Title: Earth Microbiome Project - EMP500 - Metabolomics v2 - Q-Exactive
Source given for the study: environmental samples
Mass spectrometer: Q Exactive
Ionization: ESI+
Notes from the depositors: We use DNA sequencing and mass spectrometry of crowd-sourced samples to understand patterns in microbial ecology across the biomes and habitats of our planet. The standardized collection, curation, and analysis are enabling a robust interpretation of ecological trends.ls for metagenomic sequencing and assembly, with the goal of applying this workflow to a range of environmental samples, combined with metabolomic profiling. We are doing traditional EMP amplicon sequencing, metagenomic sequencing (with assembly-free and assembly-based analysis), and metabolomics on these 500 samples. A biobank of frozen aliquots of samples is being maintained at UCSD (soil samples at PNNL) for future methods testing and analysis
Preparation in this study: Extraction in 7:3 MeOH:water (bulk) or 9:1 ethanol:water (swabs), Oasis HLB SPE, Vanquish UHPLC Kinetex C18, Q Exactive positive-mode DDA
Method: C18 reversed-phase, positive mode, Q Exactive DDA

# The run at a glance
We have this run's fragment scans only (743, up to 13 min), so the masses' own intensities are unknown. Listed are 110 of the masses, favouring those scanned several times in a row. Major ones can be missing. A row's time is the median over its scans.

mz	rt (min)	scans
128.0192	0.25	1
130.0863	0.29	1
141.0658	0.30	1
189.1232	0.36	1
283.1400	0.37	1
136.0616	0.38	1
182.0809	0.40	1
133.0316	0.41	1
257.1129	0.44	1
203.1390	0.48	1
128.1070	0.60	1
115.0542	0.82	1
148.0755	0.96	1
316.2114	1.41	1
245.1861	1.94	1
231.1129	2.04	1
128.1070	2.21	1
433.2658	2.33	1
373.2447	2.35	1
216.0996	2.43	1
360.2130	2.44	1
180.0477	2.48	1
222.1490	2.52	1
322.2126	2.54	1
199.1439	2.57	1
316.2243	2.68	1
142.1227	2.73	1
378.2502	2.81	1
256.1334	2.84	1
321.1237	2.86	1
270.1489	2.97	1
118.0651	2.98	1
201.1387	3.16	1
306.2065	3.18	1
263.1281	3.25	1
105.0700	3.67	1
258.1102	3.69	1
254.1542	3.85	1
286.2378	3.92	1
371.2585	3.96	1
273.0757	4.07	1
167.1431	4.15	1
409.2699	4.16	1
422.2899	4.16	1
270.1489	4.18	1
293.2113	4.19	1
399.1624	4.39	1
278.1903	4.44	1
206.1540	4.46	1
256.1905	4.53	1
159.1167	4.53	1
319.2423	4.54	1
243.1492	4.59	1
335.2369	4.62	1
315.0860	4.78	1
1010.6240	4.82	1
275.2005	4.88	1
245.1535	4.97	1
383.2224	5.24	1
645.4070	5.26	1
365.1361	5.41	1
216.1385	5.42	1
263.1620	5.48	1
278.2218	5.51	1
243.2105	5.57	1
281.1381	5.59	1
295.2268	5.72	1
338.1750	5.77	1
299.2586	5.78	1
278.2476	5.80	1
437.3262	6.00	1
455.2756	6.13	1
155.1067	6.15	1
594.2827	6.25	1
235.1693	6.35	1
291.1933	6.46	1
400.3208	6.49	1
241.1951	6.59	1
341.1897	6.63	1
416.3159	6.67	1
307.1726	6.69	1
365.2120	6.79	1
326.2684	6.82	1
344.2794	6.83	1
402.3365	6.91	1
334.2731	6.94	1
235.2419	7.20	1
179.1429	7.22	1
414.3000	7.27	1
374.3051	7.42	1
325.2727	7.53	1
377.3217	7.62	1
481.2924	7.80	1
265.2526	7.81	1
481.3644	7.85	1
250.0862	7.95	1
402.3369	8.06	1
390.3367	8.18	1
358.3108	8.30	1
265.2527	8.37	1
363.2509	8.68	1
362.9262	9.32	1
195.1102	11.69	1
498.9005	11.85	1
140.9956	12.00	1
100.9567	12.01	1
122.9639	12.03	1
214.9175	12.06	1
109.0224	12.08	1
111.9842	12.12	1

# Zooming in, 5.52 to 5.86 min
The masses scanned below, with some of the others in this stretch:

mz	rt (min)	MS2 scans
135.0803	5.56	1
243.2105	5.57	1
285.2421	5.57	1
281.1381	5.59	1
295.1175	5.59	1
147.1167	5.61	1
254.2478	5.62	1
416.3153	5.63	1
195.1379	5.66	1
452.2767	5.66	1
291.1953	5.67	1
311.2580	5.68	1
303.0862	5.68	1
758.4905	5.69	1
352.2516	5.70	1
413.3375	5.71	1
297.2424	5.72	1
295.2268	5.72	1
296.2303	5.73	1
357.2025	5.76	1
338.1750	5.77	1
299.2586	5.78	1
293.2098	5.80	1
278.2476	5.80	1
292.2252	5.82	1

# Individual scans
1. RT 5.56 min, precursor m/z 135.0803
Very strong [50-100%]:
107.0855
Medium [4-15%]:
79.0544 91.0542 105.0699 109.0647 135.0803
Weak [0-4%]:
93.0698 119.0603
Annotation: Composition C9H11O+; not identified further. Class: Benzene and substituted derivatives.
Assigned peaks: 79.0544 C6H7+ loss of C3H4O | 91.0542 C7H7+ loss of C2H4O | 105.0699 C8H9+ loss of CH2O | 107.0855 C8H11+ loss of CO | 109.0647 C7H9O+ loss of C2H2 | 135.0803 C9H11O+ (precursor)

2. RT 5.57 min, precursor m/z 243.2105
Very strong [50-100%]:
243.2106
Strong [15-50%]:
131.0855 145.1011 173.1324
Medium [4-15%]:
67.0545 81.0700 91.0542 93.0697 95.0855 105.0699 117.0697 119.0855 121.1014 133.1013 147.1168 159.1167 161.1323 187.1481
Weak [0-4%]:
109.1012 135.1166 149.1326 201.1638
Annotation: Composition C18H27+; not identified further.
Assigned peaks: 67.0545 C5H7+ loss of C13H20 | 81.0700 C6H9+ loss of C12H18 | 91.0542 C7H7+ loss of C11H20 | 93.0697 C7H9+ loss of C11H18 | 95.0855 C7H11+ loss of C11H16 | 105.0699 C8H9+ loss of C10H18 | 109.1012 C8H13+ loss of C10H14 | 117.0697 C9H9+ loss of C9H18 | 119.0855 C9H11+ loss of C9H16 | 121.1014 C9H13+ loss of C9H14 | 131.0855 C10H11+ loss of C8H16 | 133.1013 C10H13+ loss of C8H14 | 135.1166 C10H15+ loss of C8H12 | 145.1011 C11H13+ loss of C7H14 | 147.1168 C11H15+ loss of C7H12 | 149.1326 C11H17+ loss of C7H10 | 159.1167 C12H15+ loss of C6H12 | 161.1323 C12H17+ loss of C6H10 | 173.1324 C13H17+ loss of C5H10 | 187.1481 C14H19+ loss of C4H8 | 201.1638 C15H21+ loss of C3H6 | 243.2106 C18H27+ (precursor)

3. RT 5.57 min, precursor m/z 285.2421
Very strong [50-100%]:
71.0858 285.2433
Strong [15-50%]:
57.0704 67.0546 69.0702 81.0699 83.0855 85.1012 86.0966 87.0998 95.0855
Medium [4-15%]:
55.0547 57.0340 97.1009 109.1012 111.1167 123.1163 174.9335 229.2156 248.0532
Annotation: Fragments with one fitting formula: 123.1163 C9H15+, 111.1167 C8H15+, 109.1012 C8H13+, 97.1009 C7H13+, 95.0855 C7H11+, 85.1012 C6H13+, 83.0855 C6H11+, 81.0699 C6H9+, 71.0858 C5H11+, 69.0702 C5H9+, 67.0546 C5H7+, 57.0704 C4H9+, 57.0340 C3H5O+, 55.0547 C4H7+. No formula scored well. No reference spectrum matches.

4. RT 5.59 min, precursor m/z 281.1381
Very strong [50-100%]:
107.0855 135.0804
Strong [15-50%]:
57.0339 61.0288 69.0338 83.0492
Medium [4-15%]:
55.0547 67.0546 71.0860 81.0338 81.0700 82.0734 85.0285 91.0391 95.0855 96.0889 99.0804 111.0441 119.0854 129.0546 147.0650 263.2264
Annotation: Composition C15H21O5+; not identified further.
Assigned peaks: 55.0547 C4H7+ | 57.0339 C3H5O+ | 61.0288 C2H5O2+ | 67.0546 C5H7+ | 69.0338 C4H5O+ | 71.0860 C5H11+ | 81.0338 C5H5O+ | 81.0700 C6H9+ | 83.0492 C5H7O+ loss of C10H14O4 | 85.0285 C4H5O2+ loss of C11H16O3 | 91.0391 C3H7O3+ loss of C12H14O2 | 95.0855 C7H11+ loss of C8H10O5 | 99.0804 C6H11O+ loss of C9H10O4 | 107.0855 C8H11+ loss of C7H10O5 | 111.0441 C6H7O2+ loss of C9H14O3 | 119.0854 C9H11+ loss of C6H10O5 | 129.0546 C6H9O3+ loss of C9H12O2 | 135.0804 C9H11O+ loss of C6H10O4 | 147.0650 C6H11O4+ loss of C9H10O
Chance of each structure for C15H22O6 [M+H-H2O]+: Cc1ccc(C2OC(CO)C(O)C(C(O)CO)O2)cc1C, p=27% | Cc1ccc(C2OCC(O)C(C(O)C(O)CO)O2)cc1C, p=9% | Cc1ccc(C2OCC(O)C(C(O)C(O)CO)O2)c(C)c1, p=7% | other, p=57%

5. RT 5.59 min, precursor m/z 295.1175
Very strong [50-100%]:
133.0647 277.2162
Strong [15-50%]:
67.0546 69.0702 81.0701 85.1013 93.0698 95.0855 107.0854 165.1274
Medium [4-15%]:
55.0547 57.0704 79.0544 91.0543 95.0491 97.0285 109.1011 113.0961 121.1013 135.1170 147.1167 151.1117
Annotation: Composition C15H19O6+; not identified further.
Assigned peaks: 55.0547 C4H7+ | 57.0704 C4H9+ | 67.0546 C5H7+ | 69.0702 C5H9+ | 79.0544 C6H7+ | 81.0701 C6H9+ | 85.1013 C6H13+ | 91.0543 C7H7+ | 93.0698 C7H9+ | 95.0491 C6H7O+ | 95.0855 C7H11+ | 97.0285 C5H5O2+ loss of C10H14O4 | 107.0854 C8H11+ loss of C7H8O6 | 109.1011 C8H13+ loss of C7H6O6 | 113.0961 C7H13O+ loss of C8H6O5 | 121.1013 C9H13+ loss of C6H6O6 | 133.0647 C9H9O+ loss of C6H10O5 | 135.1170 C10H15+ loss of C5H4O6 | 147.1167 C11H15+ loss of C4H4O6 | 151.1117 C10H15O+ loss of C5H4O5 | 165.1274 C11H17O+ loss of C4H2O5

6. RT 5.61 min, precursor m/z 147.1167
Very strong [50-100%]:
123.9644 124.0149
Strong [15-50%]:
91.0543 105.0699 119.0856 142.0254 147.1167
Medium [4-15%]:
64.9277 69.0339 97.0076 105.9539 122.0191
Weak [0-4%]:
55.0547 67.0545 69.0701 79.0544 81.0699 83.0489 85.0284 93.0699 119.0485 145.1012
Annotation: Tentative composition C11H15+. Some main peaks are unassigned, so the spectrum may be mixed.

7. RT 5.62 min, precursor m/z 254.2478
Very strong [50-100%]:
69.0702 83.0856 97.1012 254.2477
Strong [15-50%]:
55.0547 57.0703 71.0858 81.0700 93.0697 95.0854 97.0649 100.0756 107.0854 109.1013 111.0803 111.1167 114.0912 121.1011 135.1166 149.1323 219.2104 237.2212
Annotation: Ion C16H32NO+, likely [M+H]+ of C16H31NO; structure open.
Assigned peaks: 55.0547 C4H7+ loss of C12H25NO | 57.0703 C4H9+ loss of C12H23NO | 69.0702 C5H9+ loss of C11H23NO | 71.0858 C5H11+ loss of C11H21NO | 81.0700 C6H9+ loss of C10H23NO | 83.0856 C6H11+ loss of C10H21NO | 93.0697 C7H9+ | 95.0854 C7H11+ loss of C9H21NO | 97.0649 C6H9O+ loss of C10H23N | 97.1012 C7H13+ loss of C9H19NO | 100.0756 C5H10NO+ loss of C11H22 | 107.0854 C8H11+ | 109.1013 C8H13+ loss of C8H19NO | 111.0803 C7H11O+ loss of C9H21N | 111.1167 C8H15+ loss of C8H17NO | 114.0912 C6H12NO+ loss of C10H20 | 121.1011 C9H13+ | 135.1166 C10H15+ | 219.2104 C16H27+ loss of H2O + NH3 | 237.2212 C16H29O+ loss of NH3 | 254.2477 C16H32NO+ (precursor)

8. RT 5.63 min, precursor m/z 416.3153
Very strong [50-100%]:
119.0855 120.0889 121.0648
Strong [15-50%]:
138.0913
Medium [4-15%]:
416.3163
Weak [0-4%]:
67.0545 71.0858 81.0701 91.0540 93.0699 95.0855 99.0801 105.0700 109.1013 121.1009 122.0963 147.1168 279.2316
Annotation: Ion C26H42NO3+, likely [M+H]+ of C26H41NO3; structure open. Class: Phenols.
Assigned peaks: 119.0855 C9H11+ | 121.0648 C8H9O+ | 138.0913 C8H12NO+ | 416.3163 C26H42NO3+ (precursor)

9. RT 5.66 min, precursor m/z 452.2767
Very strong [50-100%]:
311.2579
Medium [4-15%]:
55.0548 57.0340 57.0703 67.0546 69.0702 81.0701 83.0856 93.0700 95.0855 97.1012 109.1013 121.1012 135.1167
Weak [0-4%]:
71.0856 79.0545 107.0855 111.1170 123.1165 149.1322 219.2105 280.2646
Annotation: LPE 16:1, C21H42NO7P, [M+H]+; lysophosphatidylethanolamine by its class-specific fragments.
Assigned peaks: 55.0548 C4H7+ | 57.0340 C3H5O+ | 57.0703 C4H9+ | 67.0546 C5H7+ | 69.0702 C5H9+ | 81.0701 C6H9+ | 83.0856 C6H11+ | 93.0700 C7H9+ | 95.0855 C7H11+ | 97.1012 C7H13+ | 109.1013 C8H13+ | 121.1012 C9H13+ | 135.1167 C10H15+ | 311.2579 C19H35O3+ loss of C2H8NO4P

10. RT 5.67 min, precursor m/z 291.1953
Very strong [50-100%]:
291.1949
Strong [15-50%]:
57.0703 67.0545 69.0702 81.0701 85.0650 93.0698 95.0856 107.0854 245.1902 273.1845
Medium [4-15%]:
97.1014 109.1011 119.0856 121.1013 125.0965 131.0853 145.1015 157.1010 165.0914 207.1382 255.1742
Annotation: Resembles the [M+H]+ spectrum of FA 18:4 (m/z 277.2162); the precursor differs by +O -H2. (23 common, 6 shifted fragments) Formula C18H26O3, [M+H]+. The scaffold is a hypothesis.
Assigned peaks: 57.0703 C4H9+ | 67.0545 C5H7+ | 69.0702 C5H9+ | 81.0701 C6H9+ | 85.0650 C5H9O+ | 93.0698 C7H9+ loss of C11H18O3 | 95.0856 C7H11+ loss of C11H16O3 | 97.1014 C7H13+ loss of C11H14O3 | 107.0854 C8H11+ loss of C10H16O3 | 109.1011 C8H13+ loss of C10H14O3 | 119.0856 C9H11+ loss of C9H16O3 | 121.1013 C9H13+ loss of C9H14O3 | 131.0853 C10H11+ loss of C8H16O3 | 145.1015 C11H13+ loss of C7H14O3 | 157.1010 C12H13+ loss of C6H14O3 | 165.0914 C10H13O2+ loss of C8H14O | 207.1382 C13H19O2+ loss of C5H8O | 273.1845 C18H25O2+ loss of H2O | 291.1949 C18H27O3+ (precursor)

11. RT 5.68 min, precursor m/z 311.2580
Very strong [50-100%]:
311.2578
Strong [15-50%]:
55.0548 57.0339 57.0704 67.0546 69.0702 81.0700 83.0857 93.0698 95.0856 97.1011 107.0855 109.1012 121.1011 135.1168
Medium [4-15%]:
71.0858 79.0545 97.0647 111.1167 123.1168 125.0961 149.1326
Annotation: Composition C19H35O3+; not identified further. Class: Glycerolipids. Possibly formed in the source.
Assigned peaks: 55.0548 C4H7+ | 57.0339 C3H5O+ | 57.0704 C4H9+ | 67.0546 C5H7+ | 69.0702 C5H9+ | 71.0858 C5H11+ | 79.0545 C6H7+ | 81.0700 C6H9+ | 83.0857 C6H11+ | 93.0698 C7H9+ | 95.0856 C7H11+ | 97.0647 C6H9O+ | 97.1011 C7H13+ | 107.0855 C8H11+ | 109.1012 C8H13+ | 111.1167 C8H15+ | 121.1011 C9H13+ loss of C10H22O3 | 123.1168 C9H15+ loss of C10H20O3 | 125.0961 C8H13O+ loss of C11H22O2 | 135.1168 C10H15+ loss of C9H20O3 | 149.1326 C11H17+ loss of C8H18O3 | 311.2578 C19H35O3+ (precursor)

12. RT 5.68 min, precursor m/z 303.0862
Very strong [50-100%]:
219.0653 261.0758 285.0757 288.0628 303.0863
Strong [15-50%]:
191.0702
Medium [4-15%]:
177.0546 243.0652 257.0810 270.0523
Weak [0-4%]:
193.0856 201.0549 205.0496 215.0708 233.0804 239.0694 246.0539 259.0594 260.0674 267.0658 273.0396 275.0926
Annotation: Ion C16H15O6+, likely [M+H]+ of C16H14O6; structure open.
Assigned peaks: 177.0546 C10H9O3+ loss of C6H6O3 | 191.0702 C11H11O3+ loss of C5H4O3 | 219.0653 C12H11O4+ loss of C4H4O2 | 243.0652 C14H11O4+ loss of C2H4O2 | 257.0810 C15H13O4+ loss of CH2O2 | 261.0758 C14H13O5+ loss of C2H2O | 285.0757 C16H13O5+ loss of H2O | 288.0628 C15H12O6+• | 303.0863 C16H15O6+ (precursor)
Chance of each structure for C16H14O6 [M+H]+: 2-acetyl-3,7,9-trihydroxy-8,9b-dimethyldibenzofuran-1-one, CC(=O)C1=C(O)C=C2Oc3cc(O)c(C)c(O)c3C2(C)C1=O, p=25% | 6-acetyl-7,9-dihydroxy-8,9b-dimethyldibenzofuran-1,3-dione, CC(=O)c1c(O)c(C)c(O)c2c1OC1=CC(=O)CC(=O)C12C, p=25% | CC1=C(O)C(C2=C(C)C(=O)C(=O)C(C)=C2O)=C(C)C(=O)C1=O, p=8% | other, p=42%

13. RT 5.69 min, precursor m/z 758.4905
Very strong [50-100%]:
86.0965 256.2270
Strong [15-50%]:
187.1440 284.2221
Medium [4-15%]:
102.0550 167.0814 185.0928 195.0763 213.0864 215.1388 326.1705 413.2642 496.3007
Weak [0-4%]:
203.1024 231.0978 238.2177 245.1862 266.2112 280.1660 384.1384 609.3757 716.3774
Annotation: Fragments with one fitting formula: 102.0550 C4H8NO2+, 86.0965 C5H12N+. Possible markers: 86.0965 (leucine or isoleucine immonium). No formula scored well. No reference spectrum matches.

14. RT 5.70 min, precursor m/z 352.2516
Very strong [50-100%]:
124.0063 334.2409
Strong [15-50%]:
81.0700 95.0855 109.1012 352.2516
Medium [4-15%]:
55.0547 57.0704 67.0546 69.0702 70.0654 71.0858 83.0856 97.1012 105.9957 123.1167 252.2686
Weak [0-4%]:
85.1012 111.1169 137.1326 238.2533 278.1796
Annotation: Ion C17H38NO4S+, likely [M+H]+ of C17H37NO4S; structure open.
Assigned peaks: 55.0547 C4H7+ | 57.0704 C4H9+ | 67.0546 C5H7+ | 69.0702 C5H9+ | 70.0654 C4H8N+ | 71.0858 C5H11+ | 81.0700 C6H9+ | 83.0856 C6H11+ | 95.0855 C7H11+ | 97.1012 C7H13+ | 105.9957 C2H4NO2S+ | 109.1012 C8H13+ | 123.1167 C9H15+ | 124.0063 C2H6NO3S+ | 252.2686 C17H34N+ | 334.2409 C17H36NO3S+ loss of H2O | 352.2516 C17H38NO4S+ (precursor)

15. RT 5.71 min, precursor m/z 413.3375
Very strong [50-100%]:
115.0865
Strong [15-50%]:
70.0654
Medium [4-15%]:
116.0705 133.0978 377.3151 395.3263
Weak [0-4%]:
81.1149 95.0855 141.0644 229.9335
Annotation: Level 3: related to FA 16:1 amide of ornithine, with +C2H4O (+44.0262 Da). (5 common, 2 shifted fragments) Likely C23H44N2O4, observed as [M+H]+. The scaffold is a hypothesis.
Assigned peaks: 70.0654 C4H8N+ | 95.0855 C7H11+ | 115.0865 C5H11N2O+ | 116.0705 C5H10NO2+ | 133.0978 C5H13N2O2+ | 377.3151 C23H41N2O2+ loss of 2 H2O | 395.3263 C23H43N2O3+ loss of H2O

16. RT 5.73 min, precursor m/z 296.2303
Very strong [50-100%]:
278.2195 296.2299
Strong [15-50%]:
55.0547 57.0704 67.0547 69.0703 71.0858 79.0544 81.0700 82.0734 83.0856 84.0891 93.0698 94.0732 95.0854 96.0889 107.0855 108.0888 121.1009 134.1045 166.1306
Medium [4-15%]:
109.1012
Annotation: Composition C18H31O3+; not identified further. What was isolated is the M+1 isotope of that ion.

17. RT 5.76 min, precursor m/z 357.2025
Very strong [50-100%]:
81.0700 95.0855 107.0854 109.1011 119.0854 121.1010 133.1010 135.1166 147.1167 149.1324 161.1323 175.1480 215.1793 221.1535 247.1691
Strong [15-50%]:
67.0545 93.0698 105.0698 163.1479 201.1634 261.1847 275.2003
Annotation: Ion C20H30NaO4+, likely [M+Na]+ of C20H30O4; structure open.
Assigned peaks: 67.0545 C5H7+ | 81.0700 C6H9+ | 93.0698 C7H9+ | 95.0855 C7H11+ | 105.0698 C8H9+ | 107.0854 C8H11+ | 109.1011 C8H13+ | 119.0854 C9H11+ | 121.1010 C9H13+ | 133.1010 C10H13+ | 135.1166 C10H15+ | 147.1167 C11H15+ | 149.1324 C11H17+ | 161.1323 C12H17+ loss of C8H13NaO4 | 163.1479 C12H19+ loss of C8H11NaO4 | 175.1480 C13H19+ loss of C7H11NaO4 | 201.1634 C15H21+ loss of C5H9NaO4 | 215.1793 C16H23+ loss of C4H7NaO4 | 221.1535 C14H21O2+ loss of C6H9NaO2 | 247.1691 C16H23O2+ loss of C4H7NaO2 | 261.1847 C17H25O2+ loss of C3H5NaO2 | 275.2003 C18H27O2+ loss of C2H3NaO2

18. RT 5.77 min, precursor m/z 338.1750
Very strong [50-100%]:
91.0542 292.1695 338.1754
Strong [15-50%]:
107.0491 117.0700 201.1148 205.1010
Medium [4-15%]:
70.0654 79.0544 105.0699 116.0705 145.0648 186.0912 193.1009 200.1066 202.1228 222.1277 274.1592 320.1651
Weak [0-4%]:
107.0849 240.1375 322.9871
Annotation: Composition C21H24NO3+; not identified further. Class: Carboxylic acids and derivatives.
Assigned peaks: 70.0654 C4H8N+ | 79.0544 C6H7+ | 91.0542 C7H7+ | 105.0699 C8H9+ | 107.0491 C7H7O+ | 116.0705 C5H10NO2+ | 117.0700 C9H9+ | 145.0648 C10H9O+ loss of C11H15NO2 | 186.0912 C12H12NO+ loss of C9H12O2 | 193.1009 C15H13+ loss of C6H11NO3 | 200.1066 C13H14NO+ loss of C8H10O2 | 201.1148 C13H15NO+• | 202.1228 C13H16NO+ loss of C8H8O2 | 205.1010 C16H13+ loss of C5H11NO3 | 222.1277 C16H16N+ loss of C5H8O3 | 274.1592 C20H20N+ loss of CH2O2 + H2O | 292.1695 C20H22NO+ loss of CH2O2 | 320.1651 C21H22NO2+ loss of H2O | 338.1754 C21H24NO3+ (precursor)

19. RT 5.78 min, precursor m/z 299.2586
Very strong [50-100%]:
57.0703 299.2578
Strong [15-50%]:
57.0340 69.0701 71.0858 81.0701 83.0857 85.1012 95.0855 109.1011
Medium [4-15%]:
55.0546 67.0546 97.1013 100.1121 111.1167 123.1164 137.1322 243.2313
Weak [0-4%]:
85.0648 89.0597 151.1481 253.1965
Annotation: Composition C18H35O3+; not identified further. Class: Glycerolipids.
Assigned peaks: 55.0546 C4H7+ | 57.0340 C3H5O+ | 57.0703 C4H9+ | 67.0546 C5H7+ | 69.0701 C5H9+ | 71.0858 C5H11+ | 81.0701 C6H9+ | 83.0857 C6H11+ | 85.0648 C5H9O+ | 85.1012 C6H13+ | 95.0855 C7H11+ | 97.1013 C7H13+ | 109.1011 C8H13+ loss of C10H22O3 | 111.1167 C8H15+ loss of C10H20O3 | 123.1164 C9H15+ loss of C9H20O3 | 137.1322 C10H17+ loss of C8H18O3 | 151.1481 C11H19+ loss of C7H16O3 | 243.2313 C15H31O2+ loss of C3H4O | 299.2578 C18H35O3+ (precursor)

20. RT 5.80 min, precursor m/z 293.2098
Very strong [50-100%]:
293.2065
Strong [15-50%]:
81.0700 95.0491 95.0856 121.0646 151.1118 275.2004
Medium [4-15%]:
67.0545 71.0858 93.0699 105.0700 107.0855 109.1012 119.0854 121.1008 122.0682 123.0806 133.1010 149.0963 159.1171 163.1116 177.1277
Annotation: Fragments with one fitting formula: 163.1116 C11H15O+, 159.1171 C12H15+, 151.1118 C10H15O+, 149.0963 C10H13O+, 133.1010 C10H13+, 123.0806 C8H11O+, 121.1008 C9H13+, 121.0646 C8H9O+, 119.0854 C9H11+, 109.1012 C8H13+, 107.0855 C8H11+, 105.0700 C8H9+, 95.0856 C7H11+, 95.0491 C6H7O+, 93.0699 C7H9+, 81.0700 C6H9+, 71.0858 C5H11+, 67.0545 C5H7+. No formula scored well. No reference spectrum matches.

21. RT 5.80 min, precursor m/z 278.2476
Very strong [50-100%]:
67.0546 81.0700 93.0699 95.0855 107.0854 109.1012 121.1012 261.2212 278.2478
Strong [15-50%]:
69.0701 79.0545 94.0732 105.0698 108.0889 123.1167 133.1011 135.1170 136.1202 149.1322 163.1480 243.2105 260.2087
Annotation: Composition C18H32NO+; not identified further.
Assigned peaks: 67.0546 C5H7+ | 69.0701 C5H9+ | 79.0545 C6H7+ loss of C12H25NO | 81.0700 C6H9+ loss of C12H23NO | 93.0699 C7H9+ loss of C11H23NO | 95.0855 C7H11+ loss of C11H21NO | 105.0698 C8H9+ loss of C10H23NO | 107.0854 C8H11+ loss of C10H21NO | 109.1012 C8H13+ loss of C10H19NO | 121.1012 C9H13+ loss of C9H19NO | 123.1167 C9H15+ loss of C9H17NO | 133.1011 C10H13+ loss of C8H19NO | 135.1170 C10H15+ loss of C8H17NO | 149.1322 C11H17+ loss of C7H15NO | 163.1480 C12H19+ loss of C6H13NO | 243.2105 C18H27+ loss of H2O + NH3 | 261.2212 C18H29O+ loss of NH3 | 278.2478 C18H32NO+ (precursor)

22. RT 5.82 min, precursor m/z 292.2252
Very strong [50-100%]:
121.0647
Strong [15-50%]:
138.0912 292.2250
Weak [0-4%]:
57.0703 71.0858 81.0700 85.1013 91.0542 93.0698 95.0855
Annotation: Tentative composition C16H31NNaO2+. Another ion of the same compound would help confirm this.
Assigned peaks: 121.0647 C8H9O+ | 138.0912 C8H12NO+ | 292.2250 C16H31NNaO2+ (precursor)

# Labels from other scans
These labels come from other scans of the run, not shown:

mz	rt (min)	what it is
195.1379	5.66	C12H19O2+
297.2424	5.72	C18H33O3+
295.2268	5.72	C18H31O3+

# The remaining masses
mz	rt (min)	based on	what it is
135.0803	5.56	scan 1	C9H11O+
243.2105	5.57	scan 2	C18H27+
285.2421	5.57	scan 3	unlabelled
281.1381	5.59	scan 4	C15H21O5+
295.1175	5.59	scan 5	C15H19O6+
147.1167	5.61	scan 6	tentatively C11H15+ (the spectrum may be mixed)
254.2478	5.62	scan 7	probably C16H31NO [M+H]+
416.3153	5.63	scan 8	probably C26H41NO3 [M+H]+
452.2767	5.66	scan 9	LPE 16:1, C21H42NO7P [M+H]+
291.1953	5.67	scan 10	probably C18H26O3 [M+H]+
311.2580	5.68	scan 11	C19H35O3+
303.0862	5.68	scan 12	probably C16H14O6 [M+H]+
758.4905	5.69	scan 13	unlabelled
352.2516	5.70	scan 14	probably C17H37NO4S [M+H]+
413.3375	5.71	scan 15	probably C23H44N2O4 [M+H]+
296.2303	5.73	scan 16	perhaps an isotope peak of C18H31O3+
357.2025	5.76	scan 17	probably C20H30O4 [M+Na]+
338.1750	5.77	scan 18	C21H24NO3+
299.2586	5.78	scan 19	C18H35O3+
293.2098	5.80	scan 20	unlabelled
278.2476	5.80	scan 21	C18H32NO+
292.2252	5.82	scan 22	tentatively C16H31NNaO2+